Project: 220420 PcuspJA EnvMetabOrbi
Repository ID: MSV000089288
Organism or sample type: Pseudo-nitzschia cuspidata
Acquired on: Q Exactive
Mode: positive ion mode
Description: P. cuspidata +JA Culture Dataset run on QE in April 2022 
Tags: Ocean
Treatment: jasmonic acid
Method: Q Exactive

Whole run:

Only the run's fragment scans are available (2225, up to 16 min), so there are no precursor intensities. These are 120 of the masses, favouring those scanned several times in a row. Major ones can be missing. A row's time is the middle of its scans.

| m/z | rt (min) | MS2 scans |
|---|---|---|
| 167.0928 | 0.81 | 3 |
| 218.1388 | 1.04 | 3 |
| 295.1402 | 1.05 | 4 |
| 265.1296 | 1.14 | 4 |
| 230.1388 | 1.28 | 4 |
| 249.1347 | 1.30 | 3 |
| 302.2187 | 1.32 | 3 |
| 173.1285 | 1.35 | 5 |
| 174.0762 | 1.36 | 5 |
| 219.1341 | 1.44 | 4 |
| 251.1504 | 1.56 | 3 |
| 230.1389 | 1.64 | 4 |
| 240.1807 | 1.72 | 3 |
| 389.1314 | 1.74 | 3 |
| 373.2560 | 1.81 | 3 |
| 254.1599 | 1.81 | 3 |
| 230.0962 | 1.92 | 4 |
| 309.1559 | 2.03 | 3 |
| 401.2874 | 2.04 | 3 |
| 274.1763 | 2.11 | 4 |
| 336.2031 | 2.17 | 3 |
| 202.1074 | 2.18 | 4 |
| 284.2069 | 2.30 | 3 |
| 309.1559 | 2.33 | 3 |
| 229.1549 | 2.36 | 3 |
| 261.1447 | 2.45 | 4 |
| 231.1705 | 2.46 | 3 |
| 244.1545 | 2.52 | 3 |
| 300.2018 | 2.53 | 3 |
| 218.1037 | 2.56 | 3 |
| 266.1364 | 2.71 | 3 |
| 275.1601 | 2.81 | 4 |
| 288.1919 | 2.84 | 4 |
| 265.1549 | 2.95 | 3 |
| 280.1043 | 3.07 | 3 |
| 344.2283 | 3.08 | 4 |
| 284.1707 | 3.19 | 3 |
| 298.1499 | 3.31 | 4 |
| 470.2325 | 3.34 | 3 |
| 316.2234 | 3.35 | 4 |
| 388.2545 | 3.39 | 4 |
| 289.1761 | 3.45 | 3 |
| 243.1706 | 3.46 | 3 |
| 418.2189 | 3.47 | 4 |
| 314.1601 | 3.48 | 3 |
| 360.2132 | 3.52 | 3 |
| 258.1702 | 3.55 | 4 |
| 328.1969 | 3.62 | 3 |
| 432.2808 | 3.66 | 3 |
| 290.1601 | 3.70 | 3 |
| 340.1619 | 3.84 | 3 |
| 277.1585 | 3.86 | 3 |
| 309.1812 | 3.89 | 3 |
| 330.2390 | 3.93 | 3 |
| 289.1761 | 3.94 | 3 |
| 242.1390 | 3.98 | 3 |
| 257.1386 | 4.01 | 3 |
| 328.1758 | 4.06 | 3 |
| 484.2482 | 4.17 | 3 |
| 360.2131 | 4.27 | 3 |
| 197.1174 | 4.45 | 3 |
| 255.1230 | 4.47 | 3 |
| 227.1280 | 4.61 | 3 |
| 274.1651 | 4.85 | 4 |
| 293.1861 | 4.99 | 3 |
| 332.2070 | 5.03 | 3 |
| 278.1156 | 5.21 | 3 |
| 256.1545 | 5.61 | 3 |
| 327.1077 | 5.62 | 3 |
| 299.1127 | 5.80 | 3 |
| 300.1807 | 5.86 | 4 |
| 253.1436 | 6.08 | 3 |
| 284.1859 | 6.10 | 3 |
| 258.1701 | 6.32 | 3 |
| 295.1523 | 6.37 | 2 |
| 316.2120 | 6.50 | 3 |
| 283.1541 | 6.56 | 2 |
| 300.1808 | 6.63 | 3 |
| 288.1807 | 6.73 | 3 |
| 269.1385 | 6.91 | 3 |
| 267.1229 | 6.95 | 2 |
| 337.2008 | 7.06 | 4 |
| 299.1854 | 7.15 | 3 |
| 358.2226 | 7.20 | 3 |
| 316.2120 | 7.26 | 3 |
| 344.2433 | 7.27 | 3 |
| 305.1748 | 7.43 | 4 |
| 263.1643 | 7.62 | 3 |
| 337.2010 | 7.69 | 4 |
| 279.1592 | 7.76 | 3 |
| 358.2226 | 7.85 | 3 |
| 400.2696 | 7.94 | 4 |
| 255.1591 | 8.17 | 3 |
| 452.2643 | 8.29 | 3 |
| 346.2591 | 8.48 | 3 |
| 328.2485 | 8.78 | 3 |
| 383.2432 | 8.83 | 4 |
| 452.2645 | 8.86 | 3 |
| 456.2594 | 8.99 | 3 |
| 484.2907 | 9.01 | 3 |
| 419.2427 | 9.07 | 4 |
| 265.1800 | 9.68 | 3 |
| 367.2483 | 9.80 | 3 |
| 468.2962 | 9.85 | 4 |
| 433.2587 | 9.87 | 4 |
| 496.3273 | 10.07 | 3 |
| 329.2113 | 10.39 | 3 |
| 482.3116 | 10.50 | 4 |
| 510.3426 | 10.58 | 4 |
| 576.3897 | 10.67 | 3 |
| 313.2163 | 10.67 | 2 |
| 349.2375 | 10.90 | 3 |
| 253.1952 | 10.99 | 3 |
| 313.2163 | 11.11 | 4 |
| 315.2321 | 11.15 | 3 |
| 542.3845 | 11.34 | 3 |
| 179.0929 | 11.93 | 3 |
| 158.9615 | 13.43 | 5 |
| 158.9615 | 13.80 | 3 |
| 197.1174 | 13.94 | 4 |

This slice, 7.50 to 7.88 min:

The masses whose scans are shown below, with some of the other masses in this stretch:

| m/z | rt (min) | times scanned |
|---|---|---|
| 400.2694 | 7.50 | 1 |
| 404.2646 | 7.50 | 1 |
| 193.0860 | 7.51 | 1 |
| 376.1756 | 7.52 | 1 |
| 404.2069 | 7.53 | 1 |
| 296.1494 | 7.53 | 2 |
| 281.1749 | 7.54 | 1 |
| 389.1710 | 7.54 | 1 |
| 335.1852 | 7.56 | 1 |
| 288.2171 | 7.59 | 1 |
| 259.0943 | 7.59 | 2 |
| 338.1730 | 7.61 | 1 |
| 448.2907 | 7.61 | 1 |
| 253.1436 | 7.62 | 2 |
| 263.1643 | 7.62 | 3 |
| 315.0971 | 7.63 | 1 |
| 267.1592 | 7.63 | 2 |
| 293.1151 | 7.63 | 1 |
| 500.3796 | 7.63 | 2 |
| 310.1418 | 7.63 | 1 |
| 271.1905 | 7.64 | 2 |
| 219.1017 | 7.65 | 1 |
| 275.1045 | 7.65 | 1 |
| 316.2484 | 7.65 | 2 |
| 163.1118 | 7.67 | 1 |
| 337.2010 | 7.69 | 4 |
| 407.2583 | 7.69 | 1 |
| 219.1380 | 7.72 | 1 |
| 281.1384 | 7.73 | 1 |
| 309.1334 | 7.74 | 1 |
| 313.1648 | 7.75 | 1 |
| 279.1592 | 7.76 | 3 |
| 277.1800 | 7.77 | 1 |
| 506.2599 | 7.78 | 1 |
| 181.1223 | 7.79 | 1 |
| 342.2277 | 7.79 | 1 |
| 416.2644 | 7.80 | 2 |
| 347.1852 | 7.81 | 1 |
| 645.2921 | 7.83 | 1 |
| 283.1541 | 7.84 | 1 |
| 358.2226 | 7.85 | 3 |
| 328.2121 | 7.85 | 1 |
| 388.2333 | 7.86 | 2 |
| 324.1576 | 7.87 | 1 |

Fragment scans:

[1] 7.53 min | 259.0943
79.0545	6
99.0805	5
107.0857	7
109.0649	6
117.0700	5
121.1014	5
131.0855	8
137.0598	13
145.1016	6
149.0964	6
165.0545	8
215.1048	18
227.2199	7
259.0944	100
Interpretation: The ion is C13H16NaO4+. Another ion of the same compound would help confirm this. Estimated probability 0.98.
Fragment ions:
  m/z 79.0545 C6H7+
  m/z 99.0805 C6H11O+
  m/z 107.0857 C8H11+
  m/z 109.0649 C7H9O+
  m/z 117.0700 C9H9+
  m/z 137.0598 C8H9O2+
  m/z 145.1016 C11H13+
  m/z 149.0964 C10H13O+
  m/z 165.0545 C9H9O3+
  m/z 215.1048 C12H16NaO2+
  m/z 259.0944 precursor

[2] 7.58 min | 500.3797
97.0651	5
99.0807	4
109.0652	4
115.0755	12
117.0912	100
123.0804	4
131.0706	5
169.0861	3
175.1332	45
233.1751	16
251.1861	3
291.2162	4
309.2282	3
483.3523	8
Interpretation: Likely PPG (8), CC(O)COC(C)COC(C)COC(C)COC(C)COC(C)COC(C)COC(C)CO (C24H50O9, [M+NH4]+). Estimated probability 0.74. Likely class: Organooxygen compounds.
Fragment ions:
  m/z 97.0651 C6H9O+
  m/z 99.0807 C6H11O+
  m/z 115.0755 C6H11O2+
  m/z 117.0912 C6H13O2+
  m/z 131.0706 C6H11O3+
  m/z 175.1332 C9H19O3+
  m/z 233.1751 C12H25O4+
  m/z 483.3523 C24H51O9+
Chance of each structure for C24H50O9 [M+NH4]+:
  PPG (8), CC(O)COC(C)COC(C)COC(C)COC(C)COC(C)COC(C)COC(C)CO (74%)
  OCCCOCCCOCCCOCCCOCCCOCCCOCCCOCCCO (5%)
  CC(O)COC(C)COC(C)COC(C)COCC(C)OCC(C)OCC(C)OCC(C)O (4%)
  none of these (17%)

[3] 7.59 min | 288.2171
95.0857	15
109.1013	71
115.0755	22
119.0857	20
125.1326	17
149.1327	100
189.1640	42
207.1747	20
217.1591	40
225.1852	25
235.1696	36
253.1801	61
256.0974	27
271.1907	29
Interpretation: The ion is C15H30NO4+. Estimated probability 1.00.
Fragment ions:
  m/z 95.0857 C7H11+
  m/z 109.1013 C8H13+
  m/z 115.0755 C6H11O2+
  m/z 119.0857 C9H11+
  m/z 125.1326 C9H17+
  m/z 149.1327 C11H17+
  m/z 189.1640 C14H21+
  m/z 207.1747 C14H23O+
  m/z 217.1591 C15H21O+
  m/z 225.1852 C14H25O2+
  m/z 235.1696 C15H23O2+
  m/z 253.1801 C15H25O3+
  m/z 271.1907 C15H27O4+

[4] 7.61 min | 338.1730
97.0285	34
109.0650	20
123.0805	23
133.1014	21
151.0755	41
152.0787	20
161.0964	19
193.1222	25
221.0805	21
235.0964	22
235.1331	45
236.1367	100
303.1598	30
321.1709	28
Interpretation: Fragments with one fitting formula: 151.0755 C9H11O2+, 109.0650 C7H9O+, 97.0285 C5H5O2+.

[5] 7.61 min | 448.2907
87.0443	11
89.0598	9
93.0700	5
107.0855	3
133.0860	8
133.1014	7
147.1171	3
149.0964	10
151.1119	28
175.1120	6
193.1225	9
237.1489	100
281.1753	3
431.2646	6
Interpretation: Ion C22H42NO8+, likely [M+NH4]+ of C22H38O8; structure open. Estimated probability 0.99.
Fragment ions:
  m/z 87.0443 C4H7O2+
  m/z 89.0598 C4H9O2+
  m/z 93.0700 C7H9+
  m/z 149.0964 C10H13O+
  m/z 151.1119 C10H15O+
  m/z 175.1120 C12H15O+
  m/z 193.1225 C12H17O2+
  m/z 237.1489 C14H21O3+
  m/z 431.2646 C22H39O8+
Chance of each structure for C22H38O8 [M+NH4]+:
  CCC=CCC1C(=O)CCC1CC(=O)OCCOCCOCCOCCOCCO (in silico) (13%)
  none of these (87%)

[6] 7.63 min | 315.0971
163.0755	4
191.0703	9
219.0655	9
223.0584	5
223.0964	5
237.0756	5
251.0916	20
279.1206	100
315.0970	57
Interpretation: Ion formula probably C13H21ClNaO5+. Another ion of the same compound would help confirm this. Estimated probability 0.74.
Fragment ions:
  m/z 163.0755 C10H11O2+
  m/z 223.0584 C9H12NaO5+
  m/z 279.1206 C13H20NaO5+
  m/z 315.0970 precursor

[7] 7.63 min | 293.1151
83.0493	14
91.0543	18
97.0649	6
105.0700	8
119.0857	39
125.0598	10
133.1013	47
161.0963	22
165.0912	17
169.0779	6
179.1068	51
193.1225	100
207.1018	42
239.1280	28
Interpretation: Ion formula probably C13H22ClO5+. Estimated probability 0.75.
Fragment ions:
  m/z 83.0493 C5H7O+
  m/z 91.0543 C7H7+
  m/z 97.0649 C6H9O+
  m/z 105.0700 C8H9+
  m/z 119.0857 C9H11+
  m/z 125.0598 C7H9O2+
  m/z 161.0963 C11H13O+
  m/z 165.0912 C10H13O2+
  m/z 169.0779 C10H14Cl+
  m/z 179.1068 C11H15O2+
  m/z 193.1225 C12H17O2+
  m/z 207.1018 C12H15O3+
  m/z 239.1280 C13H19O4+

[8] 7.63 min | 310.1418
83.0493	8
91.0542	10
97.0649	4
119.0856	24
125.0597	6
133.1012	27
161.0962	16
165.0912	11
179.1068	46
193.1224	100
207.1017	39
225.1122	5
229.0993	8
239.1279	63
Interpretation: The ion is C13H25ClNO5+. Estimated probability 0.92.
Fragment ions:
  m/z 83.0493 C5H7O+
  m/z 91.0542 C7H7+
  m/z 97.0649 C6H9O+
  m/z 119.0856 C9H11+
  m/z 125.0597 C7H9O2+
  m/z 161.0962 C11H13O+
  m/z 165.0912 C10H13O2+
  m/z 179.1068 C11H15O2+
  m/z 193.1224 C12H17O2+
  m/z 229.0993 C12H18ClO2+

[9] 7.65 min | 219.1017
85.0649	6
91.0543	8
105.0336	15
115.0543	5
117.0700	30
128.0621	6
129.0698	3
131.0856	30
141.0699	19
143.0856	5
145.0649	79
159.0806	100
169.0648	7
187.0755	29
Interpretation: The ion is C13H15O3+. Estimated probability 1.00.
Fragment ions:
  m/z 85.0649 C5H9O+
  m/z 91.0543 C7H7+
  m/z 105.0336 C7H5O+
  m/z 115.0543 C9H7+
  m/z 117.0700 C9H9+
  m/z 141.0699 C11H9+
  m/z 143.0856 C11H11+
  m/z 145.0649 C10H9O+
  m/z 159.0806 C11H11O+
  m/z 169.0648 C12H9O+
  m/z 187.0755 C12H11O2+

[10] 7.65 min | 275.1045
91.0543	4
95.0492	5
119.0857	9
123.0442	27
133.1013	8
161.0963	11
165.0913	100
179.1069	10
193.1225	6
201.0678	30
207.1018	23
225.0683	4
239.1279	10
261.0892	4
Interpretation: Ion C13H20ClO4+, likely [M+H]+ of C13H19ClO4; structure open. Estimated probability 0.85.
Fragment ions:
  m/z 91.0543 C7H7+
  m/z 95.0492 C6H7O+
  m/z 119.0857 C9H11+
  m/z 123.0442 C7H7O2+
  m/z 161.0963 C11H13O+
  m/z 165.0913 C10H13O2+
  m/z 179.1069 C11H15O2+
  m/z 193.1225 C12H17O2+
  m/z 201.0678 C10H14ClO2+
  m/z 207.1018 C12H15O3+
  m/z 225.0683 C12H14ClO2+
  m/z 239.1279 C13H19O4+
  m/z 261.0892 C12H18ClO4+

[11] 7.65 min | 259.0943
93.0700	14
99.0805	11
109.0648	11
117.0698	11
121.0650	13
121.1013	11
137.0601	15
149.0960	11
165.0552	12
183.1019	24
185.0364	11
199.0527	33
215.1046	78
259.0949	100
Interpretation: Ion formula probably C13H16NaO4+. Estimated probability 0.56.
Fragment ions:
  m/z 93.0700 C7H9+
  m/z 99.0805 C6H11O+
  m/z 109.0648 C7H9O+
  m/z 117.0698 C9H9+
  m/z 121.0650 C8H9O+
  m/z 137.0601 C8H9O2+
  m/z 149.0960 C10H13O+
  m/z 165.0552 C9H9O3+
  m/z 183.1019 C10H15O3+
  m/z 215.1046 C12H16NaO2+
  m/z 259.0949 precursor

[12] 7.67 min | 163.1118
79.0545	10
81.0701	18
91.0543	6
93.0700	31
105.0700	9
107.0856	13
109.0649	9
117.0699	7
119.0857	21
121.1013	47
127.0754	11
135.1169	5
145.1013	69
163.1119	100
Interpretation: The ion is C11H15O+. Estimated probability 1.00.
Fragment ions:
  m/z 79.0545 C6H7+
  m/z 81.0701 C6H9+
  m/z 91.0543 C7H7+
  m/z 93.0700 C7H9+
  m/z 105.0700 C8H9+
  m/z 107.0856 C8H11+
  m/z 109.0649 C7H9O+
  m/z 117.0699 C9H9+
  m/z 119.0857 C9H11+
  m/z 135.1169 C10H15+
  m/z 145.1013 C11H13+
  m/z 163.1119 precursor

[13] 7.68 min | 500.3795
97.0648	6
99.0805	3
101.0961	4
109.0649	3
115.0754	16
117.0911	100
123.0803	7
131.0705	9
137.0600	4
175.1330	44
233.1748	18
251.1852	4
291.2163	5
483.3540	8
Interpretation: Likely PPG (8), CC(O)COC(C)COC(C)COC(C)COC(C)COC(C)COC(C)COC(C)CO (C24H50O9, [M+NH4]+). Estimated probability 0.74. Likely class: Organooxygen compounds.
Fragment ions:
  m/z 97.0648 C6H9O+
  m/z 115.0754 C6H11O2+
  m/z 117.0911 C6H13O2+
  m/z 131.0705 C6H11O3+
  m/z 175.1330 C9H19O3+
  m/z 233.1748 C12H25O4+
  m/z 483.3540 C24H51O9+
Chance of each structure for C24H50O9 [M+NH4]+:
  PPG (8), CC(O)COC(C)COC(C)COC(C)COC(C)COC(C)COC(C)COC(C)CO (74%)
  OCCCOCCCOCCCOCCCOCCCOCCCOCCCOCCCO (5%)
  CC(O)COC(C)COC(C)COC(C)COCC(C)OCC(C)OCC(C)OCC(C)O (4%)
  none of these (17%)

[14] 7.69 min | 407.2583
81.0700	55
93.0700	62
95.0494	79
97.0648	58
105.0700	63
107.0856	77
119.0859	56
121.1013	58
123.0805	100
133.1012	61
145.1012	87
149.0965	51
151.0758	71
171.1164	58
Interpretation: Ion formula probably C27H35O3+. Estimated probability 0.84.
Fragment ions:
  m/z 81.0700 C6H9+
  m/z 93.0700 C7H9+
  m/z 95.0494 C6H7O+
  m/z 97.0648 C6H9O+
  m/z 105.0700 C8H9+
  m/z 107.0856 C8H11+
  m/z 119.0859 C9H11+
  m/z 145.1012 C11H13+
  m/z 149.0965 C10H13O+
  m/z 151.0758 C9H11O2+
  m/z 171.1164 C13H15+

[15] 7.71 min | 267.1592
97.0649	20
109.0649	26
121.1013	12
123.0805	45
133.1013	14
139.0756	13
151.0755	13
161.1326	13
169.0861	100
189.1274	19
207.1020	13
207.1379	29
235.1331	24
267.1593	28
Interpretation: The ion is C15H23O4+. Estimated probability 1.00.
Fragment ions:
  m/z 97.0649 C6H9O+
  m/z 109.0649 C7H9O+
  m/z 139.0756 C8H11O2+
  m/z 151.0755 C9H11O2+
  m/z 161.1326 C12H17+
  m/z 169.0861 C9H13O3+
  m/z 189.1274 C13H17O+
  m/z 207.1020 C12H15O3+
  m/z 207.1379 C13H19O2+
  m/z 235.1331 C14H19O3+
  m/z 267.1593 precursor

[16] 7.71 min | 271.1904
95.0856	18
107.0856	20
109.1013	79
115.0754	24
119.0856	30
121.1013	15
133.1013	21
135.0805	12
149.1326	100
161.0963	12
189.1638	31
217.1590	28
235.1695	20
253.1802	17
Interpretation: Ion C15H27O4+, likely [M+H]+ of C15H26O4; structure open. Estimated probability 0.90.
Fragment ions:
  m/z 95.0856 C7H11+
  m/z 107.0856 C8H11+
  m/z 109.1013 C8H13+
  m/z 115.0754 C6H11O2+
  m/z 119.0856 C9H11+
  m/z 135.0805 C9H11O+
  m/z 149.1326 C11H17+
  m/z 189.1638 C14H21+
  m/z 217.1590 C15H21O+
  m/z 235.1695 C15H23O2+
  m/z 253.1802 C15H25O3+

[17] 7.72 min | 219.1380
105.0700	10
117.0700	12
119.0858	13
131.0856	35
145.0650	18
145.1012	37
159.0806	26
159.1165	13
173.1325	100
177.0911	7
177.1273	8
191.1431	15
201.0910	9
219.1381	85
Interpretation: The ion is C14H19O2+. Estimated probability 1.00.
Fragment ions:
  m/z 105.0700 C8H9+
  m/z 117.0700 C9H9+
  m/z 119.0858 C9H11+
  m/z 145.0650 C10H9O+
  m/z 145.1012 C11H13+
  m/z 159.0806 C11H11O+
  m/z 159.1165 C12H15+
  m/z 173.1325 C13H17+
  m/z 177.0911 C11H13O2+
  m/z 177.1273 C12H17O+
  m/z 191.1431 C13H19O+
  m/z 219.1381 precursor

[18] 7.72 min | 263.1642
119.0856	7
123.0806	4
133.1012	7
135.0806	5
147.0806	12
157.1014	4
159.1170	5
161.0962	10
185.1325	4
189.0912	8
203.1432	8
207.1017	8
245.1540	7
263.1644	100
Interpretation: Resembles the [M+H-H2O]+ spectrum of Walleminone (C=C1CC(O)C(O)C(C)C(=O)CC2C1CC2(C)C, m/z 235.1693); the precursor differs by +CO. That gives C16H23O3+. The scaffold is a hypothesis.
Fragment ions:
  m/z 119.0856 C9H11+
  m/z 135.0806 C9H11O+
  m/z 147.0806 C10H11O+
  m/z 157.1014 C12H13+
  m/z 159.1170 C12H15+
  m/z 161.0962 C11H13O+
  m/z 189.0912 C12H13O2+
  m/z 203.1432 C14H19O+
  m/z 207.1017 C12H15O3+
  m/z 245.1540 C16H21O2+
  m/z 263.1644 precursor

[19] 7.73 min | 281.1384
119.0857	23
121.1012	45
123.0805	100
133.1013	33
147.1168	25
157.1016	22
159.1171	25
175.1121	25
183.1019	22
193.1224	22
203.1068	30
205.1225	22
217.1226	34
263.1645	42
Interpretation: Ion C15H21O5+, likely [M+H]+ of C15H20O5; structure open. Estimated probability 0.83.
Fragment ions:
  m/z 119.0857 C9H11+
  m/z 147.1168 C11H15+
  m/z 157.1016 C12H13+
  m/z 159.1171 C12H15+
  m/z 175.1121 C12H15O+
  m/z 183.1019 C10H15O3+
  m/z 193.1224 C12H17O2+
  m/z 203.1068 C13H15O2+
  m/z 205.1225 C13H17O2+
  m/z 217.1226 C14H17O2+

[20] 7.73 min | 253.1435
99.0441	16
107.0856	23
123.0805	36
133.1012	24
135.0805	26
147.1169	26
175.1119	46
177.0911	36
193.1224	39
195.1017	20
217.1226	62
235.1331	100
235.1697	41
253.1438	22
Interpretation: The ion is C14H21O4+. Estimated probability 1.00.
Fragment ions:
  m/z 99.0441 C5H7O2+
  m/z 107.0856 C8H11+
  m/z 135.0805 C9H11O+
  m/z 147.1169 C11H15+
  m/z 175.1119 C12H15O+
  m/z 177.0911 C11H13O2+
  m/z 193.1224 C12H17O2+
  m/z 195.1017 C11H15O3+
  m/z 217.1226 C14H17O2+
  m/z 235.1331 C14H19O3+
  m/z 253.1438 precursor

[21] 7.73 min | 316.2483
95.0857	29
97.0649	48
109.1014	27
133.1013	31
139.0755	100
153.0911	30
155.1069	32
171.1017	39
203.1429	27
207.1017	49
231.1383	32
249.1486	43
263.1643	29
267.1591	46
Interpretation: Ion C17H34NO4+, likely [M+NH4]+ of C17H30O4; structure open. Estimated probability 0.82.
Fragment ions:
  m/z 95.0857 C7H11+
  m/z 97.0649 C6H9O+
  m/z 109.1014 C8H13+
  m/z 139.0755 C8H11O2+
  m/z 153.0911 C9H13O2+
  m/z 155.1069 C9H15O2+
  m/z 171.1017 C9H15O3+
  m/z 203.1429 C14H19O+

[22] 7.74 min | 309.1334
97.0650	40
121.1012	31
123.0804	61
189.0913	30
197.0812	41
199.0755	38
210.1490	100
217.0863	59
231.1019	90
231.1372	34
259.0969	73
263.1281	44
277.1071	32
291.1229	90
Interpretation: Ion C16H21O6+, likely [M+H]+ of C16H20O6; structure open. Estimated probability 0.78.
Fragment ions:
  m/z 97.0650 C6H9O+
  m/z 189.0913 C12H13O2+
  m/z 197.0812 C10H13O4+
  m/z 199.0755 C13H11O2+
  m/z 217.0863 C13H13O3+
  m/z 231.1019 C14H15O3+
  m/z 259.0969 C15H15O4+
  m/z 263.1281 C15H19O4+
  m/z 277.1071 C15H17O5+
  m/z 291.1229 C16H19O5+
Chance of each structure for C16H20O6 [M+H]+:
  COC1=C(OC)C(=O)C(CC=C(C)CCC(=O)O)=C(C)C1=O (10%)
  COC1=C(OC)C(=O)C(CCC2(C)CCC(=O)O2)=C(C)C1=O (7%)
  COCC12C(=O)C(OC)=CC(=O)C1CC=C(C)C2CC(=O)O (5%)
  none of these (78%)

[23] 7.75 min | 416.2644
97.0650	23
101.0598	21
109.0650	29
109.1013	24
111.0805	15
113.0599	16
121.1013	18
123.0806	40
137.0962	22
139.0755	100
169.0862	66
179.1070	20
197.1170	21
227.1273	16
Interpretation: Ion C21H38NO7+, likely [M+NH4]+ of C21H34O7; structure open. Estimated probability 0.97.
Fragment ions:
  m/z 97.0650 C6H9O+
  m/z 101.0598 C5H9O2+
  m/z 109.0650 C7H9O+
  m/z 109.1013 C8H13+
  m/z 111.0805 C7H11O+
  m/z 113.0599 C6H9O2+
  m/z 137.0962 C9H13O+
  m/z 139.0755 C8H11O2+
  m/z 169.0862 C9H13O3+
  m/z 179.1070 C11H15O2+
  m/z 197.1170 C11H17O3+
  m/z 227.1273 C12H19O4+

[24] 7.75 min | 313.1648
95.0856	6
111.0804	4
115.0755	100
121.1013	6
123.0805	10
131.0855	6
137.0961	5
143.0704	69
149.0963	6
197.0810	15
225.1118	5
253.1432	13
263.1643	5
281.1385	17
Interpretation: Ion C16H25O6+, likely [M+H]+ of C16H24O6; structure open. Estimated probability 0.86.
Fragment ions:
  m/z 95.0856 C7H11+
  m/z 111.0804 C7H11O+
  m/z 115.0755 C6H11O2+
  m/z 137.0961 C9H13O+
  m/z 143.0704 C7H11O3+
  m/z 149.0963 C10H13O+
  m/z 197.0810 C10H13O4+
  m/z 225.1118 C12H17O4+
  m/z 253.1432 C14H21O4+
  m/z 281.1385 C15H21O5+

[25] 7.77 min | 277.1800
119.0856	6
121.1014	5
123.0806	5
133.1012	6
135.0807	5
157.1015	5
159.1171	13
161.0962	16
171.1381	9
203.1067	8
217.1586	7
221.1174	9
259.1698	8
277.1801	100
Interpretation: The ion is C17H25O3+. Estimated probability 1.00.
Fragment ions:
  m/z 119.0856 C9H11+
  m/z 135.0807 C9H11O+
  m/z 157.1015 C12H13+
  m/z 159.1171 C12H15+
  m/z 161.0962 C11H13O+
  m/z 171.1381 C10H19O2+
  m/z 203.1067 C13H15O2+
  m/z 217.1586 C15H21O+
  m/z 221.1174 C13H17O3+
  m/z 259.1698 C17H23O2+
  m/z 277.1801 precursor

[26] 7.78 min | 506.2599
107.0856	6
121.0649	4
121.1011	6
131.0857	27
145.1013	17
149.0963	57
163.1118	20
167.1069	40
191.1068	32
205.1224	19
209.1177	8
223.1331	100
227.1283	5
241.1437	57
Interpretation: C23H40NO11+ fits the precursor's mass; [M+NH4]+ of C23H36O11. Structure not assigned.
Fragment ions:
  m/z 107.0856 C8H11+
  m/z 121.0649 C8H9O+
  m/z 145.1013 C11H13+
  m/z 149.0963 C10H13O+
  m/z 163.1118 C11H15O+
  m/z 167.1069 C10H15O2+
  m/z 191.1068 C12H15O2+
  m/z 205.1224 C13H17O2+
  m/z 209.1177 C12H17O3+
  m/z 223.1331 C13H19O3+
  m/z 227.1283 C12H19O4+
  m/z 241.1437 C13H21O4+

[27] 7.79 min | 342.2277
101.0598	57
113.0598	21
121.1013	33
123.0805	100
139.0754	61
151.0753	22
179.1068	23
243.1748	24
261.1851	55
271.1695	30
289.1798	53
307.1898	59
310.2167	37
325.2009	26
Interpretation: The ion is C18H32NO5+. Estimated probability 1.00.
Fragment ions:
  m/z 101.0598 C5H9O2+
  m/z 113.0598 C6H9O2+
  m/z 139.0754 C8H11O2+
  m/z 151.0753 C9H11O2+
  m/z 179.1068 C11H15O2+
  m/z 243.1748 C17H23O+
  m/z 261.1851 C17H25O2+
  m/z 271.1695 C18H23O2+
  m/z 289.1798 C18H25O3+
  m/z 307.1898 C18H27O4+
  m/z 325.2009 C18H29O5+

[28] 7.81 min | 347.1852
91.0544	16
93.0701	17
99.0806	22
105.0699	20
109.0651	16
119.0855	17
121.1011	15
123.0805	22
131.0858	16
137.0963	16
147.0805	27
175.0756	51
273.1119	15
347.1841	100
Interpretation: The ion is C20H27O5+. Estimated probability 1.00.
Fragment ions:
  m/z 91.0544 C7H7+
  m/z 93.0701 C7H9+
  m/z 99.0806 C6H11O+
  m/z 105.0699 C8H9+
  m/z 109.0651 C7H9O+
  m/z 119.0855 C9H11+
  m/z 137.0963 C9H13O+
  m/z 147.0805 C10H11O+
  m/z 175.0756 C11H11O2+
  m/z 273.1119 C16H17O4+
  m/z 347.1841 precursor

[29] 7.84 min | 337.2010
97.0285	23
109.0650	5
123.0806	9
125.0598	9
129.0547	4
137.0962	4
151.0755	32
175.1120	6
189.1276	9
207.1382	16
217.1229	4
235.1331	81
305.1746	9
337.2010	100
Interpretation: The ion is C19H29O5+. Estimated probability 1.00.
Fragment ions:
  m/z 97.0285 C5H5O2+
  m/z 109.0650 C7H9O+
  m/z 125.0598 C7H9O2+
  m/z 129.0547 C6H9O3+
  m/z 137.0962 C9H13O+
  m/z 151.0755 C9H11O2+
  m/z 175.1120 C12H15O+
  m/z 189.1276 C13H17O+
  m/z 207.1382 C13H19O2+
  m/z 217.1229 C14H17O2+
  m/z 235.1331 C14H19O3+
  m/z 305.1746 C18H25O4+
  m/z 337.2010 precursor

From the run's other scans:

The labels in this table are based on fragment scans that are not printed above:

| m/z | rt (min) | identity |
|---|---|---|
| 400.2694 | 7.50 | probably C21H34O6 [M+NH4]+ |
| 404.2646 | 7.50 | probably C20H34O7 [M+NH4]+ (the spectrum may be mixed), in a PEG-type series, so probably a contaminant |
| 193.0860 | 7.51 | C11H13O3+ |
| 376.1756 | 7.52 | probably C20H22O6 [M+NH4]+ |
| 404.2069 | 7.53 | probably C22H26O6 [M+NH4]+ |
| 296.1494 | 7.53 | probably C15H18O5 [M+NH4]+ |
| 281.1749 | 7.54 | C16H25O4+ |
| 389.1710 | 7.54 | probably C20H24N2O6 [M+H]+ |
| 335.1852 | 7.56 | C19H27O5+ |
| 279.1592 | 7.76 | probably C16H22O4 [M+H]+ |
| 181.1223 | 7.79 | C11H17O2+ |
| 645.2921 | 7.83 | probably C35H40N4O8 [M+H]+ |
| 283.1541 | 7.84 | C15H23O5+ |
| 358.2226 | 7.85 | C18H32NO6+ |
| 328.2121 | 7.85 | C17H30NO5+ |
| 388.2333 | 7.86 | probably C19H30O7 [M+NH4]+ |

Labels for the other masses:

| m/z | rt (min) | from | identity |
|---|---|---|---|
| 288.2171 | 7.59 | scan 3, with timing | probably [M+NH4]+ of the molecule that gives 271.1905 (C15H26O4) |
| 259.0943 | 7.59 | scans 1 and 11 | probably C13H16NaO4+ |
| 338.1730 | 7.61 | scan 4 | unknown |
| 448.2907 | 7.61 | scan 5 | probably C22H38O8 [M+NH4]+, in a PEG-type series, so probably a contaminant |
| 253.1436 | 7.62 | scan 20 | C14H21O4+ |
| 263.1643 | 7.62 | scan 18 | C16H23O3+ |
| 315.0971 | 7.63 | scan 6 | tentatively C13H21ClNaO5+ |
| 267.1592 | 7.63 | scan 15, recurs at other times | C15H23O4+ (perhaps background, or a peak's tail) |
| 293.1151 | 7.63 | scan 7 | tentatively C13H22ClO5+ |
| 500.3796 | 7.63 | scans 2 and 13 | likely PPG (8), C24H50O9 [M+NH4]+, usually a lab contaminant |
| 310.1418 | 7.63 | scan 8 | C13H25ClNO5+ |
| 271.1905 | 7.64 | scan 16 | probably C15H26O4 [M+H]+ |
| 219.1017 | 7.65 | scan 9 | C13H15O3+ |
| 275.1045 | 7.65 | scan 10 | probably C13H19ClO4 [M+H]+ |
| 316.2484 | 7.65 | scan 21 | probably C17H30O4 [M+NH4]+ |
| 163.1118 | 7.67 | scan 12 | C11H15O+, in a PEG-type series, so probably a contaminant |
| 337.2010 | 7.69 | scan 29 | C19H29O5+ |
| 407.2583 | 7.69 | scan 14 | tentatively C27H35O3+ |
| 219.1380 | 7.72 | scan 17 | C14H19O2+ |
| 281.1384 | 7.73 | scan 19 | probably C15H20O5 [M+H]+ |
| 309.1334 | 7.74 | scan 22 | probably C16H20O6 [M+H]+ |
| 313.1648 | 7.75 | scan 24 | probably C16H24O6 [M+H]+ |
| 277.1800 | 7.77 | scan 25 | C17H25O3+ |
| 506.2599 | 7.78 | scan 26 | probably C23H36O11 [M+NH4]+ |
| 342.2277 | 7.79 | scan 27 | C18H32NO5+ |
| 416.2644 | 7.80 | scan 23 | probably C21H34O7 [M+NH4]+ |
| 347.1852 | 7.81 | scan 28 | C20H27O5+ |
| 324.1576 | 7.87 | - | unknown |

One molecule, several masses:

- At 7.64 min, 2 masses probably come from one molecule, C15H26O4: 271.1905 [M+H]+ and 288.2171 [M+NH4]+.